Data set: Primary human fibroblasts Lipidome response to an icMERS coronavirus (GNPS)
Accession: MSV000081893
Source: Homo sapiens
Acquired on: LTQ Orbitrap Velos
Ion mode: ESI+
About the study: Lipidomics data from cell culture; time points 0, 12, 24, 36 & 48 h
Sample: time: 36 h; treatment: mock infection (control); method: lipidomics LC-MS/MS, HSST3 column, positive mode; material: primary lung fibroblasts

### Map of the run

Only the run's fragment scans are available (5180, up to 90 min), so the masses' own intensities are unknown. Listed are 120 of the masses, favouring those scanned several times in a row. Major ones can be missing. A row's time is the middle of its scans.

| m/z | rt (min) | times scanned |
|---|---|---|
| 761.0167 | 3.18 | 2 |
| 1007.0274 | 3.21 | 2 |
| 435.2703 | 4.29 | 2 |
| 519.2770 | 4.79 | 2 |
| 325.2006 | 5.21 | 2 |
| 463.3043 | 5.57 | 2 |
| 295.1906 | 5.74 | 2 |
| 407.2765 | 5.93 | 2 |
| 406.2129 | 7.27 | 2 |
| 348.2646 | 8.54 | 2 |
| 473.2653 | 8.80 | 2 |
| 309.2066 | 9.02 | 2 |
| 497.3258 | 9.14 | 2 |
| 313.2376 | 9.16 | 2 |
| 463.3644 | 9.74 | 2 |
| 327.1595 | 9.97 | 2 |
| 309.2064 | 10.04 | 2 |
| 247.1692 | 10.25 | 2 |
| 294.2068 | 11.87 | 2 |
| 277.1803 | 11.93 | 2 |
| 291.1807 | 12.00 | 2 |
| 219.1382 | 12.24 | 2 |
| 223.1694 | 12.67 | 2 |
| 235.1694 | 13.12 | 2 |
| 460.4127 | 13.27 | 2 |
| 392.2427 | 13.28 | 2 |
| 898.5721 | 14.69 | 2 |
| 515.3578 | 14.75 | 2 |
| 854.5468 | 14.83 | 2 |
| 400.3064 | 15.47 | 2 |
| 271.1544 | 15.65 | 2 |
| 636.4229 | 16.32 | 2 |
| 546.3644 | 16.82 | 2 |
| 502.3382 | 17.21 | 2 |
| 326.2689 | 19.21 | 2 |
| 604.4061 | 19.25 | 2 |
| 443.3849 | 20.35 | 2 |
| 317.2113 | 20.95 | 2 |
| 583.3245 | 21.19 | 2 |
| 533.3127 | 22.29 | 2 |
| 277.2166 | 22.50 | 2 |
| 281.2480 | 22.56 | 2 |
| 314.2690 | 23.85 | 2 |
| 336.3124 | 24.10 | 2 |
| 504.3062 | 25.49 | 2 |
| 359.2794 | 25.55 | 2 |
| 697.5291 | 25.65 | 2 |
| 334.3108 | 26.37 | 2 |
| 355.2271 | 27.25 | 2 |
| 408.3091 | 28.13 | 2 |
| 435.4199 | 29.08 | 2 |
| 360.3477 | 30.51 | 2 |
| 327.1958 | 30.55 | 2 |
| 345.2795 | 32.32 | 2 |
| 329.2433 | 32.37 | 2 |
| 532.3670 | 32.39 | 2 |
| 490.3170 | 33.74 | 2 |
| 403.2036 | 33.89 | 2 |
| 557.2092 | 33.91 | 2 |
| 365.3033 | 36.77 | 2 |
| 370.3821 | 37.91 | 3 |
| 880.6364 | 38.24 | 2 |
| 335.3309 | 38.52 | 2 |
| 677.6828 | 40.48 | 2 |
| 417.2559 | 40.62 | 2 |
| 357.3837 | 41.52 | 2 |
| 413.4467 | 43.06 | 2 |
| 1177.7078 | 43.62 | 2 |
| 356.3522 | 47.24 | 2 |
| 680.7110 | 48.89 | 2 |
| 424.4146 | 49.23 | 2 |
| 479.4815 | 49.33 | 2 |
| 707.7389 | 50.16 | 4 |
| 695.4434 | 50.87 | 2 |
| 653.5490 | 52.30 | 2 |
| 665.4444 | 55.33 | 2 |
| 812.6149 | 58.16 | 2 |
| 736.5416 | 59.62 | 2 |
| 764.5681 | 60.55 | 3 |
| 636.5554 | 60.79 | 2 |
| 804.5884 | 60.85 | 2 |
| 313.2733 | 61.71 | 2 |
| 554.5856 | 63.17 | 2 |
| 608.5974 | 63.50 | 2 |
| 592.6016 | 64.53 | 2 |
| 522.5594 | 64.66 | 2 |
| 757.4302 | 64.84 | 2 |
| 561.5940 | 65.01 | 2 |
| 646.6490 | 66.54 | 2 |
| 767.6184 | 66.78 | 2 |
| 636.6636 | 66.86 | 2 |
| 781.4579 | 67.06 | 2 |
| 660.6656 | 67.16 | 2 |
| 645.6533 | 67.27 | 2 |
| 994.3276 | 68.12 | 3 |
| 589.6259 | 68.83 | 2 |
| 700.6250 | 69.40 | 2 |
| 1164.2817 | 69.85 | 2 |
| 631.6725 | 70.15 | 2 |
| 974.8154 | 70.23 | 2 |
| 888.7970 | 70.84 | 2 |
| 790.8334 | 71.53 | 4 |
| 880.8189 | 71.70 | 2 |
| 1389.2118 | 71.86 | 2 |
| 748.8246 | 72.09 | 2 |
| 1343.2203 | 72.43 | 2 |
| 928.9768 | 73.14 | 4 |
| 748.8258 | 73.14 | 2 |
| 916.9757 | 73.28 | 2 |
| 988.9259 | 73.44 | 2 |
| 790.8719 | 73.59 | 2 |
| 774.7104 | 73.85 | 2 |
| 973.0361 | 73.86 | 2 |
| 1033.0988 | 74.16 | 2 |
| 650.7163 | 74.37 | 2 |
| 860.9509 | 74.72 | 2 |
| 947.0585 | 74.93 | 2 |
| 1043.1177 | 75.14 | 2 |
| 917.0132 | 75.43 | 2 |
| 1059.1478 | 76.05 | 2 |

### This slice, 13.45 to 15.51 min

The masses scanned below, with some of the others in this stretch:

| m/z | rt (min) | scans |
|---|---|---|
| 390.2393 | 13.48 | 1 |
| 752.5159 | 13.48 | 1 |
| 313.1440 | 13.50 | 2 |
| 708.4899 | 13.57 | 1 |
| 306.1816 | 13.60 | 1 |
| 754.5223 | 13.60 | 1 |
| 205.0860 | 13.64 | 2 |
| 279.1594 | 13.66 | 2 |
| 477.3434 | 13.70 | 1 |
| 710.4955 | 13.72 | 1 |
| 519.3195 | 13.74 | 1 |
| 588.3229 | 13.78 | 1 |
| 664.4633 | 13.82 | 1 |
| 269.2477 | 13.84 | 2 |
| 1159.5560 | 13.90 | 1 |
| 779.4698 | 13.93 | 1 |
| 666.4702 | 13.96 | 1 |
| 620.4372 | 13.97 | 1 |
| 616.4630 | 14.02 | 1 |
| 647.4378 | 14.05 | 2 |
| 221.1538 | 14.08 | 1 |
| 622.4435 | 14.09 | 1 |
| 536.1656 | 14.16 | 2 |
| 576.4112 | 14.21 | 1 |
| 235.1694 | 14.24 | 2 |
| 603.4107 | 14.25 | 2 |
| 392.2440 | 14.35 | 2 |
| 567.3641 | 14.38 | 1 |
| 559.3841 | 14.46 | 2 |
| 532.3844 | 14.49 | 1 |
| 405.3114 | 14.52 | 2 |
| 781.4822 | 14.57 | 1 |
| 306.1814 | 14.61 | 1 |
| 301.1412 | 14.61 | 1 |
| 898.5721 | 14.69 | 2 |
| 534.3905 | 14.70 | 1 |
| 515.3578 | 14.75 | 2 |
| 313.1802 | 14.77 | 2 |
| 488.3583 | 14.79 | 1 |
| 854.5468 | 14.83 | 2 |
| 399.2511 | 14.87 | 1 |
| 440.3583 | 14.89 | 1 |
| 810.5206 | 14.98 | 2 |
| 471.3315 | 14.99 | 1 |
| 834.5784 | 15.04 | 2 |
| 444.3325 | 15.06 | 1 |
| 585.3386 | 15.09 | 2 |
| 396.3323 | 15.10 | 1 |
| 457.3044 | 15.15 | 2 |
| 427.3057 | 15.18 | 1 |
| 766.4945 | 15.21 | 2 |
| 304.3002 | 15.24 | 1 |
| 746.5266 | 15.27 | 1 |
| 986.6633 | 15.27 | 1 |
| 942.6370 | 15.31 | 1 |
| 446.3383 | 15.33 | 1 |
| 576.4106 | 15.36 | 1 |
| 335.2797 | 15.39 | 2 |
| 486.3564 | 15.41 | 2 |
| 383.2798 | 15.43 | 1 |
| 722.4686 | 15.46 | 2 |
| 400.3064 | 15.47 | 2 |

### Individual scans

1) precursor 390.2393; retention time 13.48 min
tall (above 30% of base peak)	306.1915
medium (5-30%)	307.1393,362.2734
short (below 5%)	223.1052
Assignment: Candidate ion formulas, none certain: C21H32N3O4+, score 0.15. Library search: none.

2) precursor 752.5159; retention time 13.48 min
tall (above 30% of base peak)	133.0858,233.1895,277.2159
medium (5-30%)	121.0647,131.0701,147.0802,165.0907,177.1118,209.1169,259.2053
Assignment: Tentatively CC(C)(C)CC(C)(C)c1ccc(OCCOCCOCCOCCOCCOCCOCCOCCOCCOCCOCCOCCO)cc1 or a related isomer (C38H70O13, [M+NH4]+).
Assigned peaks: 121.0647 C8H9O+ | 131.0701 C6H11O3+ | 133.0858 C6H13O3+ | 147.0802 C10H11O+ | 165.0907 C10H13O2+ | 177.1118 C8H17O4+ | 209.1169 C12H17O3+ | 233.1895 C16H25O+ | 259.2053 C18H27O+ | 277.2159 C18H29O2+
Possible structures for C38H70O13 [M+NH4]+ (probability): CC(C)(C)CC(C)(C)c1ccc(OCCOCCOCCOCCOCCOCCOCCOCCOCCOCCOCCOCCO)cc1 25% | CCCCCCCCc1ccc(OCCOCCOCCOCCOCCOCCOCCOCCOCCOCCOCCOCCO)cc1 17% | other 58%

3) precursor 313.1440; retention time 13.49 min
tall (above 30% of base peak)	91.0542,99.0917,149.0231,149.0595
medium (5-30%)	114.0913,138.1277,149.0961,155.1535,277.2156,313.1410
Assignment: Tentatively Benzyl butyl phthalate, CCCCOC(=O)c1ccccc1C(=O)OCc1ccccc1 or a related isomer (C19H20O4, [M+H]+). Likely class: Benzene and substituted derivatives.
Assigned peaks: 91.0542 C7H7+ | 149.0231 C8H5O3+ (loss of C11H16O) | 149.0595 C9H9O2+ (loss of C10H12O2) | 149.0961 C10H13O+ (loss of C9H8O3) | 313.1410 C19H21O4+ (precursor)
Possible structures for C19H20O4 [M+H]+ (probability): Benzyl butyl phthalate, CCCCOC(=O)c1ccccc1C(=O)OCc1ccccc1 35% | other 65%

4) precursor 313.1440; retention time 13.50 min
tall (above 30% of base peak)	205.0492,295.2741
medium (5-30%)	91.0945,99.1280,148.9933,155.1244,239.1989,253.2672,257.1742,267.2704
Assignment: Best ion formula, uncertain: C19H21O4+.

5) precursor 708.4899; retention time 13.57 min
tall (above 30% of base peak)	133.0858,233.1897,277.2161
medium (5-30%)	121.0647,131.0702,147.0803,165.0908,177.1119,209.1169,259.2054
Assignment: Ion C36H70NO12+, likely [M+NH4]+ of C36H66O12; structure open.
Assigned peaks: 121.0647 C8H9O+ | 131.0702 C6H11O3+ | 133.0858 C6H13O3+ | 147.0803 C10H11O+ | 165.0908 C10H13O2+ | 177.1119 C8H17O4+ | 209.1169 C12H17O3+ | 233.1897 C16H25O+ | 259.2054 C18H27O+ | 277.2161 C18H29O2+
Possible structures for C36H66O12 [M+NH4]+ (probability): Octoxynol-11, CC(C)(C)CC(C)(C)c1ccc(OCCOCCOCCOCCOCCOCCOCCOCCOCCOCCOCCO)cc1 27% | CCCCCCCCc1ccc(OCCOCCOCCOCCOCCOCCOCCOCCOCCOCCOCCO)cc1 20% | other 53%

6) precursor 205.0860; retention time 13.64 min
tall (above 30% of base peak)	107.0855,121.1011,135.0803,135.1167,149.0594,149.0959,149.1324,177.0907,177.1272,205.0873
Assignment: Best ion formula, uncertain: C12H13O3+. A better scan would help confirm this.
Assigned peaks: 107.0855 C8H11+ (loss of C4H2O3) | 121.1011 C9H13+ (loss of C3O3) | 135.0803 C9H11O+ (loss of C3H2O2) | 149.0594 C9H9O2+ (loss of C3H4O) | 149.0959 C10H13O+ (loss of C2O2) | 177.0907 C11H13O2+ (loss of CO) | 205.0873 C12H13O3+ (precursor)

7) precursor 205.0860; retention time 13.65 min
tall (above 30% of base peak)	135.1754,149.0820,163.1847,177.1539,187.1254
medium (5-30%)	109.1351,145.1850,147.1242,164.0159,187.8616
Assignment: Best ion formula, uncertain: C12H13O3+. A better scan would help confirm this. Much of the strong signal is not assigned to this ion.

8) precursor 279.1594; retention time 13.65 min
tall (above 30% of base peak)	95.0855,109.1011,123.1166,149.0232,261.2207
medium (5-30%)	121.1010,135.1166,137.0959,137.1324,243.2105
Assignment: Ion C16H23O4+, likely [M+H]+ of C16H22O4; structure open. Likely class: Benzene and substituted derivatives.
Assigned peaks: 95.0855 C7H11+ (loss of C9H12O4) | 109.1011 C8H13+ (loss of C8H10O4) | 121.1010 C9H13+ (loss of C7H10O4) | 123.1166 C9H15+ (loss of C7H8O4) | 135.1166 C10H15+ (loss of C6H8O4) | 137.0959 C9H13O+ (loss of C7H10O3) | 137.1324 C10H17+ (loss of C6H6O4) | 149.0232 C8H5O3+ (loss of C8H18O)
Possible structures for C16H22O4 [M+H]+ (probability): Dibutyl phthalate, CCCCOC(=O)c1ccccc1C(=O)OCCCC 20% | Diisobutyl phthalate, CC(C)COC(=O)c1ccccc1C(=O)OCC(C)C 11% | MEHP, CCCCC(CC)COC(=O)c1ccccc1C(=O)O 6% | Octyl hydrogen phthalate, CCCCCCCCOC(=O)c1ccccc1C(=O)O 4% | other 59%

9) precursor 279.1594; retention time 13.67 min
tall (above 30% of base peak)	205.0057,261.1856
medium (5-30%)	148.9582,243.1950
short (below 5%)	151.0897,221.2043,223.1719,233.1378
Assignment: Ion formula C16H23O4+; adduct and structure open. A better scan would help confirm this. Much of the strong signal is not assigned to this ion.

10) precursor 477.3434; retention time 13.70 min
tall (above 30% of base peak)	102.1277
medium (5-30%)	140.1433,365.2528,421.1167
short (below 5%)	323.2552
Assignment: Low-mass fragments fit 140.1433 C9H18N+, 102.1277 C6H16N+. Formula: undetermined. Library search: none.

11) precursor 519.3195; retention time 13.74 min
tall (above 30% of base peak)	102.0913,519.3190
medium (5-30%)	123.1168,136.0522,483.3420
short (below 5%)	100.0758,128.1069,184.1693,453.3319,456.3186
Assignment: Neutral losses: HCl to 483.3420. Low-mass fragments fit 123.1168 C9H15+. Formula: undetermined. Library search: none.

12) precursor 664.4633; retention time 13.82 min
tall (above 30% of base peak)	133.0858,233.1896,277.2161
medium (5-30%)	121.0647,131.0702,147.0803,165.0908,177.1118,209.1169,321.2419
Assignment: Tentatively Oxtoxynol-10, CC(C)(C)CC(C)(C)c1ccc(OCCOCCOCCOCCOCCOCCOCCOCCOCCOCCO)cc1 or a related isomer (C34H62O11, [M+NH4]+). Likely class: Benzene and substituted derivatives.
Assigned peaks: 121.0647 C8H9O+ | 131.0702 C6H11O3+ | 133.0858 C6H13O3+ | 147.0803 C10H11O+ | 165.0908 C10H13O2+ | 177.1118 C8H17O4+ | 209.1169 C12H17O3+ | 233.1896 C16H25O+ | 277.2161 C18H29O2+ | 321.2419 C20H33O3+
Possible structures for C34H62O11 [M+NH4]+ (probability): Oxtoxynol-10, CC(C)(C)CC(C)(C)c1ccc(OCCOCCOCCOCCOCCOCCOCCOCCOCCOCCO)cc1 29% | CCCCCCCCc1ccc(OCCOCCOCCOCCOCCOCCOCCOCCOCCOCCO)cc1 9% | CCCCCC(C)(C)c1ccc(OCCOCCOCCOCCOCCOCCOCCOCCOCCOCCO)cc1 3% | other 59%

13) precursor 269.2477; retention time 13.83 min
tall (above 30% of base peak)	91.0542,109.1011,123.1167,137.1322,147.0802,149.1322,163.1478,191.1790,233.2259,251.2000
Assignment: Neutral losses: 2 H2O to 233.2259. Candidate ion formulas, none certain: C17H33O2+, score 0.80. If C17H33O2+: fragment formulas: 233.2259 C17H29+, 191.1790 C14H23+, 137.1322 C10H17+, 123.1167 C9H15+, 109.1011 C8H13+, 91.0542 C7H7+. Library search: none.

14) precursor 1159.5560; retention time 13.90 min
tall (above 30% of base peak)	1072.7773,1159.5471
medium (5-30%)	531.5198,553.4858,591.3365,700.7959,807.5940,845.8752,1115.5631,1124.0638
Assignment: Best ion formula, uncertain: C72H80NaO12+. Another ion of the same compound would help confirm this. Much of the strong signal is not assigned to this ion.

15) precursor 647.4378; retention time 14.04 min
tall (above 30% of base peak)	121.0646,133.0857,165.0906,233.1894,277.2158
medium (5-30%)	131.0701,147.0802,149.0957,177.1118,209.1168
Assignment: Tentatively Oxtoxynol-10, CC(C)(C)CC(C)(C)c1ccc(OCCOCCOCCOCCOCCOCCOCCOCCOCCOCCO)cc1 or a related isomer (C34H62O11, [M+H]+).
Assigned peaks: 121.0646 C8H9O+ | 131.0701 C6H11O3+ | 133.0857 C6H13O3+ | 147.0802 C10H11O+ | 149.0957 C10H13O+ | 165.0906 C10H13O2+ | 177.1118 C8H17O4+ | 209.1168 C12H17O3+ | 233.1894 C16H25O+ | 277.2158 C18H29O2+
Possible structures for C34H62O11 [M+H]+ (probability): Oxtoxynol-10, CC(C)(C)CC(C)(C)c1ccc(OCCOCCOCCOCCOCCOCCOCCOCCOCCOCCO)cc1 28% | CCCCCCCCc1ccc(OCCOCCOCCOCCOCCOCCOCCOCCOCCOCCO)cc1 10% | CC(C)(C)CC(C)(C)c1ccccc1OCCOCCOCCOCCOCCOCCOCCOCCOCCOCCO 4% | other 58%

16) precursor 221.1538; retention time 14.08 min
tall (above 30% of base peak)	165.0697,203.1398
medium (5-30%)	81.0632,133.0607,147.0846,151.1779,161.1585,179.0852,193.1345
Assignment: Best ion formula, uncertain: C14H21O2+. This spectrum alone may not be enough to confirm it.

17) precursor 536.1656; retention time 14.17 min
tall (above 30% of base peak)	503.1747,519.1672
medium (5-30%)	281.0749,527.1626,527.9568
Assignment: Reads as siloxane background ion. A better scan would help confirm this.

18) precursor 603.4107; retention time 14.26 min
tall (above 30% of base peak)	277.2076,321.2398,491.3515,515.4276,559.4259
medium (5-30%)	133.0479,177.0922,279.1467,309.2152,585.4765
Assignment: Best ion formula, uncertain: C32H59O10+. A better scan would help confirm this. Much of the strong signal is not assigned to this ion.

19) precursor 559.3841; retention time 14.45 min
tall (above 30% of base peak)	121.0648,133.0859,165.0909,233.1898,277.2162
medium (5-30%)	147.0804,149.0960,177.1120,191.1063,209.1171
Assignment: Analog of Nonoxynol-9 (CCCCCCCCCc1ccc(OCCOCCOCCOCCOCCOCCOCCOCCOCCO)cc1); mass difference -58.0419, -C3H6O. Likely C30H54O9, observed as [M+H]+. The scaffold is a hypothesis.
Assigned peaks: 121.0648 C8H9O+ | 133.0859 C6H13O3+ | 147.0804 C10H11O+ | 165.0909 C10H13O2+ | 177.1120 C8H17O4+ | 209.1171 C12H17O3+ | 233.1898 C16H25O+ | 277.2162 C18H29O2+

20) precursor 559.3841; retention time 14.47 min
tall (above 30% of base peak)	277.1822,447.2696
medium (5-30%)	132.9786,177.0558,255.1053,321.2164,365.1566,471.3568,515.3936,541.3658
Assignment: Ion formula C30H55O9+; adduct and structure open. A better scan would help confirm this. Much of the strong signal is not assigned to this ion.

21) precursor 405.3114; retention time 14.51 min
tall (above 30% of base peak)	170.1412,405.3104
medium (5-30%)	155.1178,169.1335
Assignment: Candidate ion formulas, none certain: C24H41N2O3+, score 0.78. If right, neutral C24H40N2O3, [M+H]+. If C24H41N2O3+: fragment formulas: 169.1335 C9H17N2O+, 155.1178 C8H15N2O+. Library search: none.

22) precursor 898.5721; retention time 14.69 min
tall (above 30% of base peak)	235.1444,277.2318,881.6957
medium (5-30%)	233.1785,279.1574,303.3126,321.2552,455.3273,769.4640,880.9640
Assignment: Ion formula C44H84NO17+; adduct and structure open. A better scan would help confirm this. Much of the strong signal is not assigned to this ion.

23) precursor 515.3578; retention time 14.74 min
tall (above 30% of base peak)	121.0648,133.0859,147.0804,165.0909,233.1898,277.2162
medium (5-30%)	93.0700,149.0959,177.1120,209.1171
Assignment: Tentatively CC(C)(C)CC(C)(C)c1ccc(OCCOCCOCCOCCOCCOCCOCCO)cc1 or a related isomer (C28H50O8, [M+H]+). Likely class: Benzene and substituted derivatives.
Assigned peaks: 93.0700 C7H9+ | 121.0648 C8H9O+ | 147.0804 C10H11O+ | 149.0959 C10H13O+ | 165.0909 C10H13O2+ | 209.1171 C12H17O3+ | 233.1898 C16H25O+ | 277.2162 C18H29O2+
Possible structures for C28H50O8 [M+H]+ (probability): CC(C)(C)CC(C)(C)c1ccc(OCCOCCOCCOCCOCCOCCOCCO)cc1 39% | CCCCCCCCc1ccc(OCCOCCOCCOCCOCCOCCOCCO)cc1 3% | other 58%

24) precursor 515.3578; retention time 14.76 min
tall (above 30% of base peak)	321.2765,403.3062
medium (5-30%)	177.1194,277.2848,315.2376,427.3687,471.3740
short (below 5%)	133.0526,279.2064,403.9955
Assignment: Tentatively CC(C)(C)CC(C)(C)c1ccc(OCCOCCOCCOCCOCCOCCOCCO)cc1 (C28H50O8, [M+H]+). Likely class: Benzene and substituted derivatives. A better scan would help confirm this.
Assigned peaks: 321.2765 C21H37O2+ (loss of C7H14O6) | 403.3062 C22H43O6+ (loss of C6H8O2)
Possible structures for C28H50O8 [M+H]+ (probability): CC(C)(C)CC(C)(C)c1ccc(OCCOCCOCCOCCOCCOCCOCCO)cc1 61% | CCCCCCCCc1ccc(OCCOCCOCCOCCOCCOCCOCCO)cc1 3% | other 36%

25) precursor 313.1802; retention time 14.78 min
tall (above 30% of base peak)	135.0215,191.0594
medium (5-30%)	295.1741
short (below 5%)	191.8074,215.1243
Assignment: Ion formula C20H25O3+; adduct and structure open. A better scan would help confirm this. Much of the strong signal is not assigned to this ion.

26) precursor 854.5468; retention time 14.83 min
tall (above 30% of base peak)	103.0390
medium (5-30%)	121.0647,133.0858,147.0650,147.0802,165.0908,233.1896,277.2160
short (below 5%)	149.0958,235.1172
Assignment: Tentatively CCCCCCCCc1ccc(OCCOCCOCCOCCOCCOCCOCCOCCOCCOCCOCCOCCOCCOCC(=O)O)cc1 or a related isomer (C42H76O16, [M+NH4]+).
Assigned peaks: 103.0390 C4H7O3+ | 121.0647 C8H9O+ | 133.0858 C6H13O3+ | 147.0650 C6H11O4+ | 147.0802 C10H11O+ | 165.0908 C10H13O2+ | 233.1896 C16H25O+ | 277.2160 C18H29O2+

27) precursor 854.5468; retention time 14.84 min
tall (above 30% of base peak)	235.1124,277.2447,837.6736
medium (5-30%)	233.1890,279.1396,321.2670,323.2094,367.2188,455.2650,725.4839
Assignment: Ion formula C42H80NO16+; adduct and structure open. A better scan would help confirm this. Much of the strong signal is not assigned to this ion.

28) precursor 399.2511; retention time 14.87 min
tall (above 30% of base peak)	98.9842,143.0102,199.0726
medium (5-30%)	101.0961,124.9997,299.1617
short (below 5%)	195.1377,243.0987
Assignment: Tentative: Tri(butoxyethyl)phosphate (C18H39O7P, [M+H]+), CCCCOCCOP(=O)(OCCOCCCC)OCCOCCCC, or a close isomer. (Organic phosphoric acids and derivatives).
Assigned peaks: 124.9997 C2H6O4P+ | 143.0102 C2H8O5P+ | 199.0726 C6H16O5P+ | 243.0987 C8H20O6P+ (loss of C10H20O) | 299.1617 C12H28O6P+ (loss of C6H12O)

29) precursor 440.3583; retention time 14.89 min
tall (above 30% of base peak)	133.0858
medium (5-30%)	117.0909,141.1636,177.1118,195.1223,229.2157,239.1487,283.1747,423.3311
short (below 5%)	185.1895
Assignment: Tentatively CCCCCCCCCCOCCOCCOCCOCCOCCOCCO or a related isomer (C22H46O7, [M+NH4]+). Likely class: Organooxygen compounds.
Assigned peaks: 117.0909 C6H13O2+ | 133.0858 C6H13O3+ | 141.1636 C10H21+ | 177.1118 C8H17O4+ | 185.1895 C12H25O+ | 195.1223 C8H19O5+ | 229.2157 C14H29O2+ | 239.1487 C10H23O6+ | 283.1747 C12H27O7+ (loss of C10H23N) | 423.3311 C22H47O7+ (loss of NH3)
Possible structures for C22H46O7 [M+NH4]+ (probability): CCCCCCCCCCOCCOCCOCCOCCOCCOCCO 30% | CC(C)CCCCCCCOCCOCCOCCOCCOCCOCCO 5% | other 65%

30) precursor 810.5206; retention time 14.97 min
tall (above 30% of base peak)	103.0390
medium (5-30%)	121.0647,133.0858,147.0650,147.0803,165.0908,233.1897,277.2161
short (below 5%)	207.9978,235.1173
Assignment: Ion C40H76NO15+, likely [M+NH4]+ of C40H72O15; structure open. Likely class: Benzene and substituted derivatives.
Assigned peaks: 103.0390 C4H7O3+ | 121.0647 C8H9O+ | 133.0858 C6H13O3+ | 147.0650 C6H11O4+ | 147.0803 C10H11O+ | 165.0908 C10H13O2+ | 233.1897 C16H25O+ | 277.2161 C18H29O2+
Possible structures for C40H72O15 [M+NH4]+ (probability): CCCCCCCCc1ccc(OCCOCCOCCOCCOCCOCCOCCOCCOCCOCCOCCOCCOCC(=O)O)cc1 25% | CC(C)(C)CC(C)(C)c1ccc(OCCOCCOCCOCCOCCOCCOCCOCCOCCOCCOCCOCCOCC(=O)O)cc1 (in silico) 13% | other 62%

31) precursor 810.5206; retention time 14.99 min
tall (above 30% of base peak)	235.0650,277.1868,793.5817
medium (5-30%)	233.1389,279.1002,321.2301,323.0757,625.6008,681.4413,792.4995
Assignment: Ion formula C40H76NO15+; adduct and structure open. A better scan would help confirm this.

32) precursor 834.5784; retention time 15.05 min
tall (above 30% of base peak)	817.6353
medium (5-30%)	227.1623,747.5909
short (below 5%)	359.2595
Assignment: Best ion formula, uncertain: C40H84NO16+. A better scan would help confirm this. Much of the strong signal is not assigned to this ion.

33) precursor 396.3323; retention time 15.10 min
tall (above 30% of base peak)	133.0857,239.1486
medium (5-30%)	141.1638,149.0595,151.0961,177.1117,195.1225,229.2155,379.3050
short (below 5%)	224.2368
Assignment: Tentatively 2-[2-[2-[2-(2-decoxyethoxy)ethoxy]ethoxy]ethoxy]ethanol, CCCCCCCCCCOCCOCCOCCOCCOCCO or a related isomer (C20H42O6, [M+NH4]+). Likely class: Organooxygen compounds.
Assigned peaks: 133.0857 C6H13O3+ | 141.1638 C10H21+ | 151.0961 C6H15O4+ | 177.1117 C8H17O4+ | 195.1225 C8H19O5+ | 239.1486 C10H23O6+ (loss of C10H23N) | 379.3050 C20H43O6+ (loss of NH3)
Possible structures for C20H42O6 [M+NH4]+ (probability): 2-[2-[2-[2-(2-decoxyethoxy)ethoxy]ethoxy]ethoxy]ethanol, CCCCCCCCCCOCCOCCOCCOCCOCCO 28% | CCCCCC(C)CCCOCCOCCOCCOCCOCCO 5% | CCCCCCC(C)CCOCCOCCOCCOCCOCCO 5% | CC(C)CCCCCCCOCCOCCOCCOCCOCCO 4% | CCCCCCCC(C)COCCOCCOCCOCCOCCO 3% | other 55%

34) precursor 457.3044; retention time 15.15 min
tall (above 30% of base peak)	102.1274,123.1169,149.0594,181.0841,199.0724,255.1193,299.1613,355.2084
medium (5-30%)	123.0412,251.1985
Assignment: Low-mass fragments fit 123.1169 C9H15+, 102.1274 C6H16N+. Formula: undetermined. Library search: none.

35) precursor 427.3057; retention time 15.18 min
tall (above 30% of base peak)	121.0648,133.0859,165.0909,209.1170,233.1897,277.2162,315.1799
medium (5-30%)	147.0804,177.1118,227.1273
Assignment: Ion C24H43O6+, likely [M+H]+ of C24H42O6; structure open. Likely class: Benzene and substituted derivatives.
Assigned peaks: 121.0648 C8H9O+ | 147.0804 C10H11O+ | 165.0909 C10H13O2+ | 209.1170 C12H17O3+ | 227.1273 C12H19O4+ | 233.1897 C16H25O+ (loss of C8H18O5) | 277.2162 C18H29O2+ (loss of C6H14O4) | 315.1799 C16H27O6+ (loss of C8H16)
Possible structures for C24H42O6 [M+H]+ (probability): CC(C)(C)CC(C)(C)c1ccc(OCCOCCOCCOCCOCCO)cc1 52% | CCCCCC(C)(C)c1ccc(OCCOCCOCCOCCOCCO)cc1 4% | other 44%

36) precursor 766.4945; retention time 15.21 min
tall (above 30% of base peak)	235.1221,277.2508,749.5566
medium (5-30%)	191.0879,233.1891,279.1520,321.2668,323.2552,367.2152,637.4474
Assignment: Ion formula C38H72NO14+; adduct and structure open. A better scan would help confirm this.

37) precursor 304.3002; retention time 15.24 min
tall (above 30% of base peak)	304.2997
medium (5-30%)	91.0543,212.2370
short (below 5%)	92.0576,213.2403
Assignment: Benzododecinium, CCCCCCCCCCCC[N+](C)(C)Cc1ccccc1 or a close isomer (C21H38N, [M]+). Likely class: Benzene and substituted derivatives.
Assigned peaks: 91.0543 C7H7+ | 212.2370 C14H30N+ (loss of C7H8) | 304.2997 C21H38N+ (precursor)
Possible structures for C21H38N [M]+ (probability): Benzododecinium, CCCCCCCCCCCC[N+](C)(C)Cc1ccccc1 48% | other 52%

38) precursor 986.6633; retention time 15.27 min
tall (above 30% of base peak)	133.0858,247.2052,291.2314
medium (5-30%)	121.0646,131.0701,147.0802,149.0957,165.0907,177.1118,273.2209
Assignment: Tentatively CCCCCCCCCc1ccc(OCCOCCOCCOCCOCCOCCOCCOCCOCCOCCOCCOCCOCCOCCOCCOCCOCCO)cc1 or a related isomer (C49H92O18, [M+NH4]+).
Assigned peaks: 121.0646 C8H9O+ | 131.0701 C6H11O3+ | 133.0858 C6H13O3+ | 147.0802 C10H11O+ | 149.0957 C10H13O+ | 165.0907 C10H13O2+ | 177.1118 C8H17O4+ | 247.2052 C17H27O+ | 273.2209 C19H29O+ | 291.2314 C19H31O2+
Possible structures for C49H92O18 [M+NH4]+ (probability): CCCCCCCCCc1ccc(OCCOCCOCCOCCOCCOCCOCCOCCOCCOCCOCCOCCOCCOCCOCCOCCOCCO)cc1 36% | other 64%

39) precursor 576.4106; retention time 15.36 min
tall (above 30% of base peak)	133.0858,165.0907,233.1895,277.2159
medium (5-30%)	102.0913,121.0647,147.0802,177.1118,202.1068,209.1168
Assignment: Tentatively Anapoe-X-114, CC(C)(C)CC(C)(C)c1ccc(OCCOCCOCCOCCOCCOCCOCCOCCO)cc1 or a related isomer (C30H54O9, [M+NH4]+). Likely class: Benzene and substituted derivatives.
Assigned peaks: 121.0647 C8H9O+ | 133.0858 C6H13O3+ | 147.0802 C10H11O+ | 165.0907 C10H13O2+ | 177.1118 C8H17O4+ | 202.1068 C9H16NO4+ | 209.1168 C12H17O3+ | 233.1895 C16H25O+ | 277.2159 C18H29O2+
Possible structures for C30H54O9 [M+NH4]+ (probability): Anapoe-X-114, CC(C)(C)CC(C)(C)c1ccc(OCCOCCOCCOCCOCCOCCOCCOCCO)cc1 36% | other 64%

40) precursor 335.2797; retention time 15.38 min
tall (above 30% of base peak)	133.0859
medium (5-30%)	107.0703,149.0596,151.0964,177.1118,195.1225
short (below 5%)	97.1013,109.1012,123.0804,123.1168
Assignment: Tentatively 2-[2-[2-(2-decoxyethoxy)ethoxy]ethoxy]ethanol, CCCCCCCCCCOCCOCCOCCOCCO or a related isomer (C18H38O5, [M+H]+). Likely class: Organooxygen compounds.
Assigned peaks: 97.1013 C7H13+ | 107.0703 C4H11O3+ | 109.1012 C8H13+ | 123.1168 C9H15+ | 151.0964 C6H15O4+ (loss of C12H24O) | 195.1225 C8H19O5+ (loss of C10H20)
Possible structures for C18H38O5 [M+H]+ (probability): 2-[2-[2-(2-decoxyethoxy)ethoxy]ethoxy]ethanol, CCCCCCCCCCOCCOCCOCCOCCO 26% | other 74%

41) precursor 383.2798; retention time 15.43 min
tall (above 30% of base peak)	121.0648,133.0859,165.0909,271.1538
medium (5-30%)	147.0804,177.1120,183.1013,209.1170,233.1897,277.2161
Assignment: Tentatively Triton X-45(n=4), CC(C)(C)CC(C)(C)c1ccc(OCCOCCOCCOCCO)cc1 or a related isomer (C22H38O5, [M+H]+). Likely class: Benzene and substituted derivatives.
Assigned peaks: 121.0648 C8H9O+ | 147.0804 C10H11O+ | 165.0909 C10H13O2+ | 183.1013 C10H15O3+ | 209.1170 C12H17O3+ (loss of C10H22O2) | 233.1897 C16H25O+ (loss of C6H14O4) | 271.1538 C14H23O5+ (loss of C8H16) | 277.2161 C18H29O2+ (loss of C4H10O3)
Possible structures for C22H38O5 [M+H]+ (probability): Triton X-45(n=4), CC(C)(C)CC(C)(C)c1ccc(OCCOCCOCCOCCO)cc1 44% | other 56%

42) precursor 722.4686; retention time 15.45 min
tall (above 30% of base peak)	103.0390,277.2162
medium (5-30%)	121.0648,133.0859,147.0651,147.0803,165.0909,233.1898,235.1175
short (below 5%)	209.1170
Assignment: Tentatively CCCCCCCCc1ccc(OCCOCCOCCOCCOCCOCCOCCOCCOCCOCCOCC(=O)O)cc1 or a related isomer (C36H64O13, [M+NH4]+).
Assigned peaks: 103.0390 C4H7O3+ | 121.0648 C8H9O+ | 133.0859 C6H13O3+ | 147.0651 C6H11O4+ | 147.0803 C10H11O+ | 165.0909 C10H13O2+ | 233.1898 C16H25O+ | 235.1175 C10H19O6+ | 277.2162 C18H29O2+

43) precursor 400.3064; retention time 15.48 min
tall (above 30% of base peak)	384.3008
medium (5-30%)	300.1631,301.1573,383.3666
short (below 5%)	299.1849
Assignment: Best ion formula, uncertain: C22H42NO5+. Another ion of the same compound would help confirm this. Much of the strong signal is not assigned to this ion.

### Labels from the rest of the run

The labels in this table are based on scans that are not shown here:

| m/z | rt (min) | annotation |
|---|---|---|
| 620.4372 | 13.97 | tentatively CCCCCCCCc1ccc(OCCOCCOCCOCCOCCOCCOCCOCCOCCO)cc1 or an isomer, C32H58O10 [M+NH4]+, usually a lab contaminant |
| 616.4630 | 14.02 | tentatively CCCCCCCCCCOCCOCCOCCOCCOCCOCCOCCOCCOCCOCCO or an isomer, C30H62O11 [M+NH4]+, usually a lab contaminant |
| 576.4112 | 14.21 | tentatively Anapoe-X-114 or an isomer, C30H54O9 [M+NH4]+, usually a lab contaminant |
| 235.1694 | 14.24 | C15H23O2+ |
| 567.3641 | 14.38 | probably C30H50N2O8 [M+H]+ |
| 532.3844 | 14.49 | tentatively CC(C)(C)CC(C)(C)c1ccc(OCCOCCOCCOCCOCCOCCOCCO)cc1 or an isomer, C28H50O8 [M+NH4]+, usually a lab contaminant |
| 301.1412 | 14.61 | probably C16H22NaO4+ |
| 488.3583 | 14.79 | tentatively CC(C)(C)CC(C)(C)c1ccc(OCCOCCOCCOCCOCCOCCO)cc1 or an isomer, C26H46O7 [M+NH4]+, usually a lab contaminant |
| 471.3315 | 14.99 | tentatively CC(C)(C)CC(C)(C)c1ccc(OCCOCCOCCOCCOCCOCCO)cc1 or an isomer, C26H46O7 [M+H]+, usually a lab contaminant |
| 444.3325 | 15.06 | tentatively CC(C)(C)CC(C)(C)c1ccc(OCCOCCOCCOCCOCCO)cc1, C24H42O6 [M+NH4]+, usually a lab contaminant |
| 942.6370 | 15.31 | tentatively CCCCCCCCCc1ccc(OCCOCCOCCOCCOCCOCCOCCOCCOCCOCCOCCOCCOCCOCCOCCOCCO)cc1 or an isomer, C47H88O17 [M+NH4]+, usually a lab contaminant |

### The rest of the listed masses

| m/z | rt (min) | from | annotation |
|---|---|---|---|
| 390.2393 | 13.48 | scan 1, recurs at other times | unassigned (perhaps background, or a peak's tail) |
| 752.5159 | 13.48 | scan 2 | tentatively CC(C)(C)CC(C)(C)c1ccc(OCCOCCOCCOCCOCCOCCOCCOCCOCCOCCOCCOCCO)cc1 or an isomer, C38H70O13 [M+NH4]+, usually a lab contaminant |
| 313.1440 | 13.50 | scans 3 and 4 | tentatively Benzyl butyl phthalate or an isomer, C19H20O4 [M+H]+, usually a lab contaminant |
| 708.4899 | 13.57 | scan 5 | probably C36H66O12 [M+NH4]+ |
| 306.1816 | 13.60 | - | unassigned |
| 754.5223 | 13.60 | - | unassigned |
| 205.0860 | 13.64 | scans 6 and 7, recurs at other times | tentatively C12H13O3+ (perhaps background, or a peak's tail) |
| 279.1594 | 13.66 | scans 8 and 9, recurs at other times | probably C16H22O4 [M+H]+ (perhaps background, or a peak's tail) |
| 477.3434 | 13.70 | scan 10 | unassigned |
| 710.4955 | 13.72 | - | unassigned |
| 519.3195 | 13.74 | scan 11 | unassigned |
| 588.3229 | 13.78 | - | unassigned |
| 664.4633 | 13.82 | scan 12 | tentatively Oxtoxynol-10 or an isomer, C34H62O11 [M+NH4]+, usually a lab contaminant |
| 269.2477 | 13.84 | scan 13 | unassigned |
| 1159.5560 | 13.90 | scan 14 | tentatively C72H80NaO12+ (the spectrum may be mixed) |
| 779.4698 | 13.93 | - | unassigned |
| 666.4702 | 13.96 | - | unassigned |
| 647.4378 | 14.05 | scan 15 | tentatively Oxtoxynol-10 or an isomer, C34H62O11 [M+H]+, usually a lab contaminant |
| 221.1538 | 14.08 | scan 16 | tentatively C14H21O2+ |
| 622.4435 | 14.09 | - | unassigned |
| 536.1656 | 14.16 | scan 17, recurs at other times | probably a siloxane background ion (perhaps background, or a peak's tail) |
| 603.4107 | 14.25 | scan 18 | tentatively C32H59O10+ (the spectrum may be mixed) |
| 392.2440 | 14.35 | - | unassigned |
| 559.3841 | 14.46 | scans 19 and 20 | probably C30H54O9 [M+H]+ |
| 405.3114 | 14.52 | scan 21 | unassigned |
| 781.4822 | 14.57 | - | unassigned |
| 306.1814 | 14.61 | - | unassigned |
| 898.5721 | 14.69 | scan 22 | probably C44H84NO17+ (the spectrum may be mixed), in a PEG-type series, so probably a contaminant |
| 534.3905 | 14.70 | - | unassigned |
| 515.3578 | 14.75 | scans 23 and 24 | tentatively CC(C)(C)CC(C)(C)c1ccc(OCCOCCOCCOCCOCCOCCOCCO)cc1 or an isomer, C28H50O8 [M+H]+, usually a lab contaminant |
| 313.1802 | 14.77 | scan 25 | probably C20H25O3+ (the spectrum may be mixed) |
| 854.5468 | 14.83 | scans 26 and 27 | tentatively CCCCCCCCc1ccc(OCCOCCOCCOCCOCCOCCOCCOCCOCCOCCOCCOCCOCCOCC(=O)O)cc1 or an isomer, C42H76O16 [M+NH4]+, usually a lab contaminant |
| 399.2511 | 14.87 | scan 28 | tentatively Tri(butoxyethyl)phosphate or an isomer, C18H39O7P [M+H]+, usually a lab contaminant |
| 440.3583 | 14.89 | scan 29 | tentatively CCCCCCCCCCOCCOCCOCCOCCOCCOCCO or an isomer, C22H46O7 [M+NH4]+, usually a lab contaminant |
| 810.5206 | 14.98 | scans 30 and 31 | probably C40H72O15 [M+NH4]+, in a PEG-type series, so probably a contaminant |
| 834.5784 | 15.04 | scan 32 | tentatively C40H84NO16+ (the spectrum may be mixed) |
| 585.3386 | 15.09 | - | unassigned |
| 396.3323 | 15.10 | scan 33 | tentatively 2-[2-[2-[2-(2-decoxyethoxy)ethoxy]ethoxy]ethoxy]ethanol or an isomer, C20H42O6 [M+NH4]+, usually a lab contaminant |
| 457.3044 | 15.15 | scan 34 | unassigned |
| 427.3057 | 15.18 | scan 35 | probably C24H42O6 [M+H]+ |
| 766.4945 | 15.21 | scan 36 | probably C38H72NO14+, in a PEG-type series, so probably a contaminant |
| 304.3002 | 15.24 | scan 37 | Benzododecinium or an isomer, C21H38N [M]+, usually a lab contaminant |
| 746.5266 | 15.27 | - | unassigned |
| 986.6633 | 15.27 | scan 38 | tentatively CCCCCCCCCc1ccc(OCCOCCOCCOCCOCCOCCOCCOCCOCCOCCOCCOCCOCCOCCOCCOCCOCCO)cc1 or an isomer, C49H92O18 [M+NH4]+, usually a lab contaminant |
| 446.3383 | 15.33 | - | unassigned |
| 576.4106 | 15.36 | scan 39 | tentatively Anapoe-X-114 or an isomer, C30H54O9 [M+NH4]+, usually a lab contaminant |
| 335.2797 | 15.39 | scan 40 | tentatively 2-[2-[2-(2-decoxyethoxy)ethoxy]ethoxy]ethanol or an isomer, C18H38O5 [M+H]+, usually a lab contaminant |
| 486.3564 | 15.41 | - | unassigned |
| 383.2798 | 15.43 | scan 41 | tentatively Triton X-45(n=4) or an isomer, C22H38O5 [M+H]+, usually a lab contaminant |
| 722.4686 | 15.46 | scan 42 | tentatively CCCCCCCCc1ccc(OCCOCCOCCOCCOCCOCCOCCOCCOCCOCCOCC(=O)O)cc1 or an isomer, C36H64O13 [M+NH4]+, usually a lab contaminant |
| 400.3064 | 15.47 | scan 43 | tentatively C22H42NO5+ (the spectrum may be mixed) |